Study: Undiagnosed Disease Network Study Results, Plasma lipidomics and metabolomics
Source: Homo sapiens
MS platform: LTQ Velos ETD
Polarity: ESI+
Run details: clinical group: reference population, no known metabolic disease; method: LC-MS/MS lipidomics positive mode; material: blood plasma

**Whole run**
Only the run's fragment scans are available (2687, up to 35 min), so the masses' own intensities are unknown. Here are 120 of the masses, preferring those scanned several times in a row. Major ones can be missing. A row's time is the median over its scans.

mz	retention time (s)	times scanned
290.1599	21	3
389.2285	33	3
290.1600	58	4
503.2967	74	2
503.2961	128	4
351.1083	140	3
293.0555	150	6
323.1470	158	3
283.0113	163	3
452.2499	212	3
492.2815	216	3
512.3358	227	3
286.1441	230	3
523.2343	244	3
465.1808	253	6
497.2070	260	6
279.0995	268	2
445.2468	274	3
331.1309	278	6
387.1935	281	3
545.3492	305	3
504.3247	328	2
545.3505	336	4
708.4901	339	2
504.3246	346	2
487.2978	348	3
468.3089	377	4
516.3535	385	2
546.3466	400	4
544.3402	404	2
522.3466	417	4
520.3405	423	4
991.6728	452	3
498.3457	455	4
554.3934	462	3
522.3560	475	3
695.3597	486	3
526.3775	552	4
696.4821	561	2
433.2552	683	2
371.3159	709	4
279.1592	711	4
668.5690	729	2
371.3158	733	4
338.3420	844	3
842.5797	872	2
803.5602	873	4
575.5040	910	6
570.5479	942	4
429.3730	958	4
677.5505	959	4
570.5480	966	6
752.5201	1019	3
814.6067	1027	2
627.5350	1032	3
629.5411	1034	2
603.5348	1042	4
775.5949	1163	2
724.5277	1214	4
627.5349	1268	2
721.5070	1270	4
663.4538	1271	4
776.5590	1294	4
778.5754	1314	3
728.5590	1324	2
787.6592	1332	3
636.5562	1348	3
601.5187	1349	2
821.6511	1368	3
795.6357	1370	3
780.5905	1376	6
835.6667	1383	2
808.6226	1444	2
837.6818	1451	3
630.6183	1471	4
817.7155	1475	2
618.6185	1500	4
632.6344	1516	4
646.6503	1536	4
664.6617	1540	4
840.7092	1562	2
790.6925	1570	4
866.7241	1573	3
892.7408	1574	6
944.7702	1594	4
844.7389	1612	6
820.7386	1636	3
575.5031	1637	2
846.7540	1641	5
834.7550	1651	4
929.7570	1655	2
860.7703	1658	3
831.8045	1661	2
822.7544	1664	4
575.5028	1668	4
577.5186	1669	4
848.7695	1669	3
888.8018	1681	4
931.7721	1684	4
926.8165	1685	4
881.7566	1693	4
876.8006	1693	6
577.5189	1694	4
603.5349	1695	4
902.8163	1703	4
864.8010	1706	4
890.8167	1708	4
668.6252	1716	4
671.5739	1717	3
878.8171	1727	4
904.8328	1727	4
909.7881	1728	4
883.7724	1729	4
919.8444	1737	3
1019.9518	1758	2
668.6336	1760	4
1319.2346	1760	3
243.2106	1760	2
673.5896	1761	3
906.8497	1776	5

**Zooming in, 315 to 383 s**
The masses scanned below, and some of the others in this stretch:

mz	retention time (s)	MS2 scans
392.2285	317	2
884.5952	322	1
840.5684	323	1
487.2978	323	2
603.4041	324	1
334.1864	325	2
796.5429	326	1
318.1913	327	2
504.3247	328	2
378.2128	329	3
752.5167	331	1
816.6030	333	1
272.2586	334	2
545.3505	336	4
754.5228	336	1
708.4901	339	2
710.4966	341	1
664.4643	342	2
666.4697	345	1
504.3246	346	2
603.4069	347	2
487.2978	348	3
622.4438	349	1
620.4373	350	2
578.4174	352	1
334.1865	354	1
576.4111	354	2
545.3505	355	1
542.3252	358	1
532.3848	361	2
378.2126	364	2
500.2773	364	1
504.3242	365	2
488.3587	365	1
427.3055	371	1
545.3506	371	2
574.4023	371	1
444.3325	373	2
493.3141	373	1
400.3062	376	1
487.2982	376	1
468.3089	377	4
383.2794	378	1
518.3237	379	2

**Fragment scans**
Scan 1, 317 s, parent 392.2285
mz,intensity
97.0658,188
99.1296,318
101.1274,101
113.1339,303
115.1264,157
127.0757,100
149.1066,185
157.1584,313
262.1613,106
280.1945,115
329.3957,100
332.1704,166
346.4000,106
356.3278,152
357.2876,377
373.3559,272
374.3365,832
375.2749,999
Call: Tentative composition C18H34NO8+. A better scan would help confirm this. Some main peaks are unassigned, so the spectrum may be mixed.

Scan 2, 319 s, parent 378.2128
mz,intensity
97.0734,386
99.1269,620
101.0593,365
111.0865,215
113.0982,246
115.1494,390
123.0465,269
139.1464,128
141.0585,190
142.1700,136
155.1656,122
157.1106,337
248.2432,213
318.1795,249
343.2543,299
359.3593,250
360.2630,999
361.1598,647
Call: Tentative composition C17H32NO8+. A better scan would help confirm this. Some main peaks are unassigned, so the spectrum may be mixed.

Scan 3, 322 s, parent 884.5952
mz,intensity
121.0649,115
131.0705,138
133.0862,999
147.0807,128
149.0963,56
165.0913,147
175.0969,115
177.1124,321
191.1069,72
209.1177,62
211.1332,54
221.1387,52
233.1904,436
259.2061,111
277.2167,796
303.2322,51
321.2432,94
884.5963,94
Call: Likely formula C44H82O16 ([M+NH4]+, ion C44H86NO16+). (p = 0.72).
Peaks: 884.5963: precursor; 321.2432: C20H33O3+; 303.2322: C20H31O2+; 277.2167: C18H29O2+; 259.2061: C18H27O+; 233.1904: C16H25O+; 221.1387: C10H21O5+; 211.1332: C12H19O3+; 209.1177: C12H17O3+; 191.1069: C12H15O2+; 177.1124: C8H17O4+; 175.0969: C8H15O4+; 165.0913: C10H13O2+; 149.0963: C10H13O+; 147.0807: C10H11O+; 133.0862: C6H13O3+; 131.0705: C6H11O3+; 121.0649: C8H9O+
Chance of each structure for C44H82O16 [M+NH4]+: CC(C)(C)CC(C)(C)c1ccc(OCCOCCOCCOCCOCCOCCOCCOCCOCCOCCOCCOCCOCCOCCOCCO)cc1 42%; CCCCCCCCc1ccc(OCCOCCOCCOCCOCCOCCOCCOCCOCCOCCOCCOCCOCCOCCOCCO)cc1 12%; something else 46%

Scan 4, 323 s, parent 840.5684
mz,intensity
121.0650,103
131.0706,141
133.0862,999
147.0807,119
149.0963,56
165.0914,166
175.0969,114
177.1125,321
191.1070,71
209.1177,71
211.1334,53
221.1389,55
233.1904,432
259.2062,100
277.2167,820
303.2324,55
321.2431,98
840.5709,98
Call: Likely formula C42H78O15 ([M+NH4]+, ion C42H82NO15+). (p = 0.90).
Peaks: 840.5709: precursor; 321.2431: C20H33O3+; 303.2324: C20H31O2+; 277.2167: C18H29O2+; 259.2062: C18H27O+; 233.1904: C16H25O+; 221.1389: C10H21O5+; 211.1334: C12H19O3+; 209.1177: C12H17O3+; 191.1070: C12H15O2+; 177.1125: C8H17O4+; 175.0969: C8H15O4+; 165.0914: C10H13O2+; 149.0963: C10H13O+; 147.0807: C10H11O+; 133.0862: C6H13O3+; 131.0706: C6H11O3+; 121.0650: C8H9O+
Chance of each structure for C42H78O15 [M+NH4]+: Triton X-100.14, CC(C)(C)CC(C)(C)c1ccc(OCCOCCOCCOCCOCCOCCOCCOCCOCCOCCOCCOCCOCCOCCO)cc1 45%; CCCCCCCCc1ccc(OCCOCCOCCOCCOCCOCCOCCOCCOCCOCCOCCOCCOCCOCCO)cc1 15%; something else 40%

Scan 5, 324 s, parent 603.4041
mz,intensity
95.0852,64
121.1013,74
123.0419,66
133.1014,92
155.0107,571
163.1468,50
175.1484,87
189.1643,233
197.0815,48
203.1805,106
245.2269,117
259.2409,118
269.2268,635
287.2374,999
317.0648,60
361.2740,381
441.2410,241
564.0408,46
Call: Small ions: 133.1014 C10H13+, 121.1013 C9H13+, 95.0852 C7H11+. No confident formula. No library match.

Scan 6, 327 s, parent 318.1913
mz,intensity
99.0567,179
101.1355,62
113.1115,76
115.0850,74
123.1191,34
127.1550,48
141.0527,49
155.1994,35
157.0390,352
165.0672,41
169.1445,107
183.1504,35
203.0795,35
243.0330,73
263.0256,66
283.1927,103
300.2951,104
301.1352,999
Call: Composition C15H28NO6+; not identified further. A better scan would help confirm this. Some main peaks are unassigned, so the spectrum may be mixed.

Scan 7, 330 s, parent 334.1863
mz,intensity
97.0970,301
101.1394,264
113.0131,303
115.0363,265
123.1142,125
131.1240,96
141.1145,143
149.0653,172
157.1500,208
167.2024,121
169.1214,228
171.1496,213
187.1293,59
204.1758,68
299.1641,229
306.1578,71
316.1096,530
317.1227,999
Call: Composition C15H28NO7+; not identified further. A better scan would help confirm this. Some main peaks are unassigned, so the spectrum may be mixed.

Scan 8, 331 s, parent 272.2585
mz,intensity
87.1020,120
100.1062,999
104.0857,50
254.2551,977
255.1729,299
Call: Composition C16H34NO2+; not identified further. Some main peaks are unassigned, so the spectrum may be mixed.

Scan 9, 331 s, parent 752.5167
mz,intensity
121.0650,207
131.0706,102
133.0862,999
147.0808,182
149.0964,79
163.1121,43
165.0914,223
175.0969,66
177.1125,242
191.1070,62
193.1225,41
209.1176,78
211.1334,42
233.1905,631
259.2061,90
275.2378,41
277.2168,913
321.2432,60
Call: [M+NH4]+ of C38H70O13; a weak lead is CC(C)(C)CC(C)(C)c1ccc(OCCOCCOCCOCCOCCOCCOCCOCCOCCOCCOCCOCCO)cc1 or something close to it. (p = 0.51).
Peaks: 321.2432: C20H33O3+; 277.2168: C18H29O2+; 275.2378: C19H31O+; 259.2061: C18H27O+; 233.1905: C16H25O+; 211.1334: C12H19O3+; 209.1176: C12H17O3+; 193.1225: C12H17O2+; 191.1070: C12H15O2+; 177.1125: C8H17O4+; 175.0969: C8H15O4+; 165.0914: C10H13O2+; 163.1121: C11H15O+; 149.0964: C10H13O+; 147.0808: C10H11O+; 133.0862: C6H13O3+; 131.0706: C6H11O3+; 121.0650: C8H9O+
Chance of each structure for C38H70O13 [M+NH4]+: CC(C)(C)CC(C)(C)c1ccc(OCCOCCOCCOCCOCCOCCOCCOCCOCCOCCOCCOCCO)cc1 42%; CCCCCCCCc1ccc(OCCOCCOCCOCCOCCOCCOCCOCCOCCOCCOCCOCCO)cc1 17%; something else 41%

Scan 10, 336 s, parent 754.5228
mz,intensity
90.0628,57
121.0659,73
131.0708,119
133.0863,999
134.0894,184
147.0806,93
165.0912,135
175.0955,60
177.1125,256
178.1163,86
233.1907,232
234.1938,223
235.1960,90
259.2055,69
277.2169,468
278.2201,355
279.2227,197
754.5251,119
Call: Likely formula C38H70O13 ([M+NH4]+, ion C38H74NO13+). The selected precursor is its M+2 isotope peak. (p = 0.77)

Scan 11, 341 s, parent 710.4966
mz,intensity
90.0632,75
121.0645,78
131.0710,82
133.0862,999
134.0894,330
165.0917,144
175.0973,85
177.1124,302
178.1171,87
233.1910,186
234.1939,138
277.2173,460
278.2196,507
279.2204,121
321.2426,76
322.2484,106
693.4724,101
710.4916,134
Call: Likely formula C36H66O12 ([M+NH4]+, ion C36H70NO12+). The selected precursor is its M+2 isotope peak. (p = 0.79)

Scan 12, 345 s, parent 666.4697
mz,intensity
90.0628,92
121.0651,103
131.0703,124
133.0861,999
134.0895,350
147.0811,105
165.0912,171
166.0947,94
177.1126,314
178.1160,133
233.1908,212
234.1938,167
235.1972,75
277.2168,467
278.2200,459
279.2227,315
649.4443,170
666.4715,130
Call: Likely formula C34H62O11 ([M+NH4]+, ion C34H66NO11+). The selected precursor is its M+2 isotope peak. (p = 0.83)

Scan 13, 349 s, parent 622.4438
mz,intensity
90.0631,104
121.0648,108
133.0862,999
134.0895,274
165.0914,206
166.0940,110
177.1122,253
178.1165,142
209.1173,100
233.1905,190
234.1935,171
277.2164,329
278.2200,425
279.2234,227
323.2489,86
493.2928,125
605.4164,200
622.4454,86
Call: Tentative composition C32H62NO10+. The selected precursor is its M+2 isotope peak. (p = 0.51)

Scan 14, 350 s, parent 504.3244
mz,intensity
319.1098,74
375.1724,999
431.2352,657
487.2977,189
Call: Tentative composition C29H47NO4P+. (p = 0.59).
Peaks: 487.2977: C29H44O4P+ (loss of NH3); 431.2352: C25H36O4P+ (loss of C4H11N); 375.1724: C21H28O4P+; 319.1098: C17H20O4P+
Chance of each structure for C29H43O4P [M+NH4]+: CC(C)(C)c1cc2c(c(C(C)(C)C)c1)OP(=O)(O)Oc1c(cc(C(C)(C)C)cc1C(C)(C)C)C2 47%; something else 53%

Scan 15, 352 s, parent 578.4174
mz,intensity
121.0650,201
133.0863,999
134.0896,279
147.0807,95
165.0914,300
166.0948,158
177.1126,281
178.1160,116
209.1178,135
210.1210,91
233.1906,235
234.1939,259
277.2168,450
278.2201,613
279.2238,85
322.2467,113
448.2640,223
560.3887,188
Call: Likely formula C30H54O9 ([M+NH4]+, ion C30H58NO9+). The selected precursor is its M+2 isotope peak. (p = 0.85)

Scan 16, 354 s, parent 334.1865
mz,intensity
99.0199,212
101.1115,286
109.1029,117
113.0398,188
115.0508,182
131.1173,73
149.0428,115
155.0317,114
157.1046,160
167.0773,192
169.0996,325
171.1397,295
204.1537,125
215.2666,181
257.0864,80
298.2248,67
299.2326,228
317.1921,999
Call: Composition C15H28NO7+; not identified further. A better scan would help confirm this. Some main peaks are unassigned, so the spectrum may be mixed.

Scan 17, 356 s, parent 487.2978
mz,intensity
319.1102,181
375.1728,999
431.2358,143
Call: Tentatively CC(C)(C)c1cc2c(c(C(C)(C)C)c1)OP(=O)(O)Oc1c(cc(C(C)(C)C)cc1C(C)(C)C)C2 (C29H43O4P, [M+H]+). (p = 0.54). Likely class: Organic phosphoric acids and derivatives.
Peaks: 431.2358: C25H36O4P+ (loss of C4H8); 375.1728: C21H28O4P+; 319.1102: C17H20O4P+
Chance of each structure for C29H43O4P [M+H]+: CC(C)(C)c1cc2c(c(C(C)(C)C)c1)OP(=O)(O)Oc1c(cc(C(C)(C)C)cc1C(C)(C)C)C2 54%; CC(C)(C)c1ccc2c(C(C)(C)C)c1Cc1c(C(C)(C)C)ccc(c1C(C)(C)C)OP(=O)(O)O2 4%; COP1(=O)Oc2c(cc(C(C)(C)C)cc2C(C)(C)C)-c2cc(C(C)(C)C)cc(C(C)(C)C)c2O1 4%; CC(C)(C)c1cc2c(c(C(C)(C)C)c1)Cc1c(cc(C(C)(C)C)cc1C(C)(C)C)OP(=O)(O)O2 4%; something else 34%

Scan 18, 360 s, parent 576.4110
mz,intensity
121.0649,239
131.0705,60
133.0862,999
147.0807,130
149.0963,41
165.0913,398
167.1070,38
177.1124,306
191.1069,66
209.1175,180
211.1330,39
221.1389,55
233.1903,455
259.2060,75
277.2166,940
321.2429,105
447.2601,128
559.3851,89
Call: Tentatively Anapoe-X-114, CC(C)(C)CC(C)(C)c1ccc(OCCOCCOCCOCCOCCOCCOCCOCCO)cc1 (C30H54O9, [M+NH4]+). (p = 0.61). Likely class: Benzene and substituted derivatives.
Peaks: 559.3851: C30H55O9+ (loss of NH3); 447.2601: C22H39O9+; 277.2166: C18H29O2+; 259.2060: C18H27O+; 233.1903: C16H25O+; 221.1389: C10H21O5+; 209.1175: C12H17O3+; 191.1069: C12H15O2+; 177.1124: C8H17O4+; 165.0913: C10H13O2+; 149.0963: C10H13O+; 147.0807: C10H11O+; 133.0862: C6H13O3+; 131.0705: C6H11O3+; 121.0649: C8H9O+
Chance of each structure for C30H54O9 [M+NH4]+: Anapoe-X-114, CC(C)(C)CC(C)(C)c1ccc(OCCOCCOCCOCCOCCOCCOCCOCCO)cc1 61%; something else 39%

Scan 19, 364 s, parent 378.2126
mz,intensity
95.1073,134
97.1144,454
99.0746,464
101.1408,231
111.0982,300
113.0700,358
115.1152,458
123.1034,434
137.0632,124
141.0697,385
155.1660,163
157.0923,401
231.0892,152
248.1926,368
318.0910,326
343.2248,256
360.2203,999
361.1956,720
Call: Small ions: 141.0697 C11H9+. No confident formula. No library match.

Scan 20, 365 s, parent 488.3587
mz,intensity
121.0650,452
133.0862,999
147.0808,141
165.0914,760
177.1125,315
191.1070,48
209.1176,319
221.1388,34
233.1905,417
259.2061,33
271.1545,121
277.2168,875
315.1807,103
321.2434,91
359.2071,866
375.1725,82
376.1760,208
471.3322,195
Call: Likely CC(C)(C)CC(C)(C)c1ccc(OCCOCCOCCOCCOCCOCCO)cc1 (C26H46O7, [M+NH4]+). (p = 0.73). Likely class: Benzene and substituted derivatives.
Peaks: 471.3322: C26H47O7+ (loss of NH3); 359.2071: C18H31O7+; 315.1807: C16H27O6+; 271.1545: C14H23O5+; 233.1905: C16H25O+; 209.1176: C12H17O3+; 191.1070: C12H15O2+; 165.0914: C10H13O2+; 147.0808: C10H11O+; 121.0650: C8H9O+
Chance of each structure for C26H46O7 [M+NH4]+: CC(C)(C)CC(C)(C)c1ccc(OCCOCCOCCOCCOCCOCCO)cc1 73%; something else 27%

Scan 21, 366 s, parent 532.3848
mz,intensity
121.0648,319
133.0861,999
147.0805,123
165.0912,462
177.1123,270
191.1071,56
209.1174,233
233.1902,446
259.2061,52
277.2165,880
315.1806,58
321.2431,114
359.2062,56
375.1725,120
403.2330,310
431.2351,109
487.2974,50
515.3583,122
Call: Likely CC(C)(C)CC(C)(C)c1ccc(OCCOCCOCCOCCOCCOCCOCCO)cc1 (C28H50O8, [M+NH4]+). (p = 0.73). Likely class: Benzene and substituted derivatives.
Peaks: 515.3583: C28H51O8+ (loss of NH3); 403.2330: C20H35O8+; 359.2062: C18H31O7+; 315.1806: C16H27O6+; 277.2165: C18H29O2+; 259.2061: C18H27O+; 233.1902: C16H25O+; 209.1174: C12H17O3+; 191.1071: C12H15O2+; 165.0912: C10H13O2+; 147.0805: C10H11O+; 121.0648: C8H9O+
Chance of each structure for C28H50O8 [M+NH4]+: CC(C)(C)CC(C)(C)c1ccc(OCCOCCOCCOCCOCCOCCOCCO)cc1 73%; something else 27%

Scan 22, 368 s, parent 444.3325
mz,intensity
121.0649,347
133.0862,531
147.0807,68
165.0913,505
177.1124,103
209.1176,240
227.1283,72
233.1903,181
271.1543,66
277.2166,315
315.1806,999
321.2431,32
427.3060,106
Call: Likely CC(C)(C)CC(C)(C)c1ccc(OCCOCCOCCOCCOCCO)cc1 (C24H42O6, [M+NH4]+). (p = 0.71). Likely class: Benzene and substituted derivatives.
Peaks: 427.3060: C24H43O6+ (loss of NH3); 315.1806: C16H27O6+; 271.1543: C14H23O5+; 233.1903: C16H25O+; 227.1283: C12H19O4+; 209.1176: C12H17O3+; 165.0913: C10H13O2+; 147.0807: C10H11O+; 121.0649: C8H9O+
Chance of each structure for C24H42O6 [M+NH4]+: CC(C)(C)CC(C)(C)c1ccc(OCCOCCOCCOCCOCCO)cc1 71%; CCCCCC(C)(C)c1ccc(OCCOCCOCCOCCOCCO)cc1 4%; something else 25%

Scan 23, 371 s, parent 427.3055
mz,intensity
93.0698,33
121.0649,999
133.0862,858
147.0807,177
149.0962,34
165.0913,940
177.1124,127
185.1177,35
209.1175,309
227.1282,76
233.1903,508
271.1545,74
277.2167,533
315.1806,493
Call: Comes out with scan 22, and the two masses fit one molecule, C24H42O6, as [M+NH4]+ there and [M+H]+ here. Tentatively CC(C)(C)CC(C)(C)c1ccc(OCCOCCOCCOCCOCCO)cc1 (C24H42O6, [M+H]+). (p = 0.69). Likely class: Benzene and substituted derivatives.
Peaks: 315.1806: C16H27O6+; 277.2167: C18H29O2+; 271.1545: C14H23O5+; 233.1903: C16H25O+; 227.1282: C12H19O4+; 209.1175: C12H17O3+; 165.0913: C10H13O2+; 147.0807: C10H11O+; 121.0649: C8H9O+
Chance of each structure for C24H42O6 [M+H]+: CC(C)(C)CC(C)(C)c1ccc(OCCOCCOCCOCCOCCO)cc1 69%; CCCCCC(C)(C)c1ccc(OCCOCCOCCOCCOCCO)cc1 4%; something else 27%

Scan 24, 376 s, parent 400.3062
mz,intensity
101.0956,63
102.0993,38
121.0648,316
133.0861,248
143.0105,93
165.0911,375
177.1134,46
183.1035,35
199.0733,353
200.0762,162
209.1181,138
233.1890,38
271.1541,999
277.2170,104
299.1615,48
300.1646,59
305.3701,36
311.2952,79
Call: Tentatively Triton X-45(n=4), CC(C)(C)CC(C)(C)c1ccc(OCCOCCOCCOCCO)cc1 (C22H38O5, [M+NH4]+). (p = 0.70). Likely class: Benzene and substituted derivatives.
Peaks: 311.2952: C20H39O2+ (loss of C2H3NO3); 271.1541: C14H23O5+; 209.1181: C12H17O3+; 165.0911: C10H13O2+; 121.0648: C8H9O+; 101.0956: C6H13O+
Chance of each structure for C22H38O5 [M+NH4]+: Triton X-45(n=4), CC(C)(C)CC(C)(C)c1ccc(OCCOCCOCCOCCO)cc1 70%; something else 30%

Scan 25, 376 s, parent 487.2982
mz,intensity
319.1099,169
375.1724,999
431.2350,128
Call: Tentatively CC(C)(C)c1cc2c(c(C(C)(C)C)c1)OP(=O)(O)Oc1c(cc(C(C)(C)C)cc1C(C)(C)C)C2 (C29H43O4P, [M+H]+). (p = 0.53). Likely class: Organic phosphoric acids and derivatives.
Peaks: 431.2350: C25H36O4P+ (loss of C4H8); 375.1724: C21H28O4P+; 319.1099: C17H20O4P+
Chance of each structure for C29H43O4P [M+H]+: CC(C)(C)c1cc2c(c(C(C)(C)C)c1)OP(=O)(O)Oc1c(cc(C(C)(C)C)cc1C(C)(C)C)C2 53%; CC(C)(C)c1ccc2c(C(C)(C)C)c1Cc1c(C(C)(C)C)ccc(c1C(C)(C)C)OP(=O)(O)O2 4%; COP1(=O)Oc2c(cc(C(C)(C)C)cc2C(C)(C)C)-c2cc(C(C)(C)C)cc(C(C)(C)C)c2O1 4%; CC(C)(C)c1cc2c(c(C(C)(C)C)c1)Cc1c(cc(C(C)(C)C)cc1C(C)(C)C)OP(=O)(O)O2 4%; something else 35%

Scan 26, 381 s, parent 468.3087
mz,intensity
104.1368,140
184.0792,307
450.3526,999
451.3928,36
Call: Composition C22H47NO7P+; not identified further. Some main peaks are unassigned, so the spectrum may be mixed.

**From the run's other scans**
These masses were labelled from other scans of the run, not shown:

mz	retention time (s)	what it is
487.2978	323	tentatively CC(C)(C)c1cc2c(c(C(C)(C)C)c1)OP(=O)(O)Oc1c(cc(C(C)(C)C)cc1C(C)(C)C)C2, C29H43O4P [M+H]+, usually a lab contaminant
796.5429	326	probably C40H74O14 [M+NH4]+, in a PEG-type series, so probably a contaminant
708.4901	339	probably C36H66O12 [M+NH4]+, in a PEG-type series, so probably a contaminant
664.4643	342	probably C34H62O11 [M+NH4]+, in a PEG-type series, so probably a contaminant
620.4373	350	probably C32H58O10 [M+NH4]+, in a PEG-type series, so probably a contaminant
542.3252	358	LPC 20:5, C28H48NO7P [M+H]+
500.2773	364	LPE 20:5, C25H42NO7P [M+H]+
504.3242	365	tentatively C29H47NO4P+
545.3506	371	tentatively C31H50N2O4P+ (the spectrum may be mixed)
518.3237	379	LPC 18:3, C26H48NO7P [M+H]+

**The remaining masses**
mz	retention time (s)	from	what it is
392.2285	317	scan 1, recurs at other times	tentatively C18H34NO8+ (the spectrum may be mixed) (perhaps background, or a peak's tail)
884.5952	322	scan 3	probably C44H82O16 [M+NH4]+, in a PEG-type series, so probably a contaminant
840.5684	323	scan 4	probably C42H78O15 [M+NH4]+, in a PEG-type series, so probably a contaminant
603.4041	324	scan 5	unknown
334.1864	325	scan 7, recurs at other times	probably C15H28NO7+ (the spectrum may be mixed) (perhaps background, or a peak's tail)
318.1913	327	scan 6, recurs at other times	probably C15H28NO6+ (the spectrum may be mixed) (perhaps background, or a peak's tail)
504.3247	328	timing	probably [M+NH4]+ of the molecule that gives 487.2978 (C29H43O4P), usually a lab contaminant
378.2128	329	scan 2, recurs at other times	tentatively C17H32NO8+ (the spectrum may be mixed) (perhaps background, or a peak's tail)
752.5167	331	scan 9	tentatively CC(C)(C)CC(C)(C)c1ccc(OCCOCCOCCOCCOCCOCCOCCOCCOCCOCCOCCOCCO)cc1 or an isomer, C38H70O13 [M+NH4]+, usually a lab contaminant
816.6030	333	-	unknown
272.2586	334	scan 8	probably C16H34NO2+ (the spectrum may be mixed)
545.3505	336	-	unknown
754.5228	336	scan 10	perhaps an isotope peak of C38H74NO13+
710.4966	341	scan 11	perhaps an isotope peak of C36H70NO12+
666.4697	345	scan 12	perhaps an isotope peak of C34H66NO11+
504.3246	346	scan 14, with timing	probably [M+NH4]+ of the molecule that gives 487.2978 (C29H43O4P), usually a lab contaminant
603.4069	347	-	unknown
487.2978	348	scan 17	tentatively CC(C)(C)c1cc2c(c(C(C)(C)C)c1)OP(=O)(O)Oc1c(cc(C(C)(C)C)cc1C(C)(C)C)C2, C29H43O4P [M+H]+, usually a lab contaminant
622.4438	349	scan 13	perhaps an isotope peak of C32H62NO10+
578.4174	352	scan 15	perhaps an isotope peak of C30H58NO9+
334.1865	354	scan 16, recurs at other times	probably C15H28NO7+ (the spectrum may be mixed) (perhaps background, or a peak's tail)
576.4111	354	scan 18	tentatively Anapoe-X-114, C30H54O9 [M+NH4]+, usually a lab contaminant
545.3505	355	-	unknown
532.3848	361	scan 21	likely CC(C)(C)CC(C)(C)c1ccc(OCCOCCOCCOCCOCCOCCOCCO)cc1, C28H50O8 [M+NH4]+, usually a lab contaminant
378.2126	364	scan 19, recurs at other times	unknown (perhaps background, or a peak's tail)
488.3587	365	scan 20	likely CC(C)(C)CC(C)(C)c1ccc(OCCOCCOCCOCCOCCOCCO)cc1, C26H46O7 [M+NH4]+, usually a lab contaminant
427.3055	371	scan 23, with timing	probably [M+H]+ of the molecule that gives 444.3325 (likely CC(C)(C)CC(C)(C)c1ccc(OCCOCCOCCOCCOCCO)cc1), usually a lab contaminant
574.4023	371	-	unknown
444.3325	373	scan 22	likely CC(C)(C)CC(C)(C)c1ccc(OCCOCCOCCOCCOCCO)cc1, C24H42O6 [M+NH4]+, usually a lab contaminant
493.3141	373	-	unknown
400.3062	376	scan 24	tentatively Triton X-45(n=4), C22H38O5 [M+NH4]+, usually a lab contaminant
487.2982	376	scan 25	tentatively CC(C)(C)c1cc2c(c(C(C)(C)C)c1)OP(=O)(O)Oc1c(cc(C(C)(C)C)cc1C(C)(C)C)C2, C29H43O4P [M+H]+, usually a lab contaminant
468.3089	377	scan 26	probably C22H47NO7P+ (the spectrum may be mixed)
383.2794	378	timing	probably [M+H]+ of the molecule that gives 400.3062 (tentatively Triton X-45(n=4)), usually a lab contaminant

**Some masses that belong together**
- At 323 s, 2 masses probably come from one molecule, tentatively CC(C)(C)c1cc2c(c(C(C)(C)C)c1)OP(=O)(O)Oc1c(cc(C(C)(C)C)cc1C(C)(C)C)C2 (C29H43O4P), usually a lab contaminant: 487.2978 [M+H]+ and 504.3247 [M+NH4]+.
- At 348 s, 2 masses probably come from one molecule, tentatively CC(C)(C)c1cc2c(c(C(C)(C)C)c1)OP(=O)(O)Oc1c(cc(C(C)(C)C)cc1C(C)(C)C)C2 (C29H43O4P), usually a lab contaminant: 487.2978 [M+H]+ and 504.3246 [M+NH4]+.
- At 373 s, 2 masses probably come from one molecule, likely CC(C)(C)CC(C)(C)c1ccc(OCCOCCOCCOCCOCCO)cc1 (C24H42O6), usually a lab contaminant: 444.3325 [M+NH4]+ and 427.3055 [M+H]+.
- At 376 s, 2 masses probably come from one molecule, tentatively Triton X-45(n=4) (C22H38O5), usually a lab contaminant: 400.3062 [M+NH4]+ and 383.2794 [M+H]+.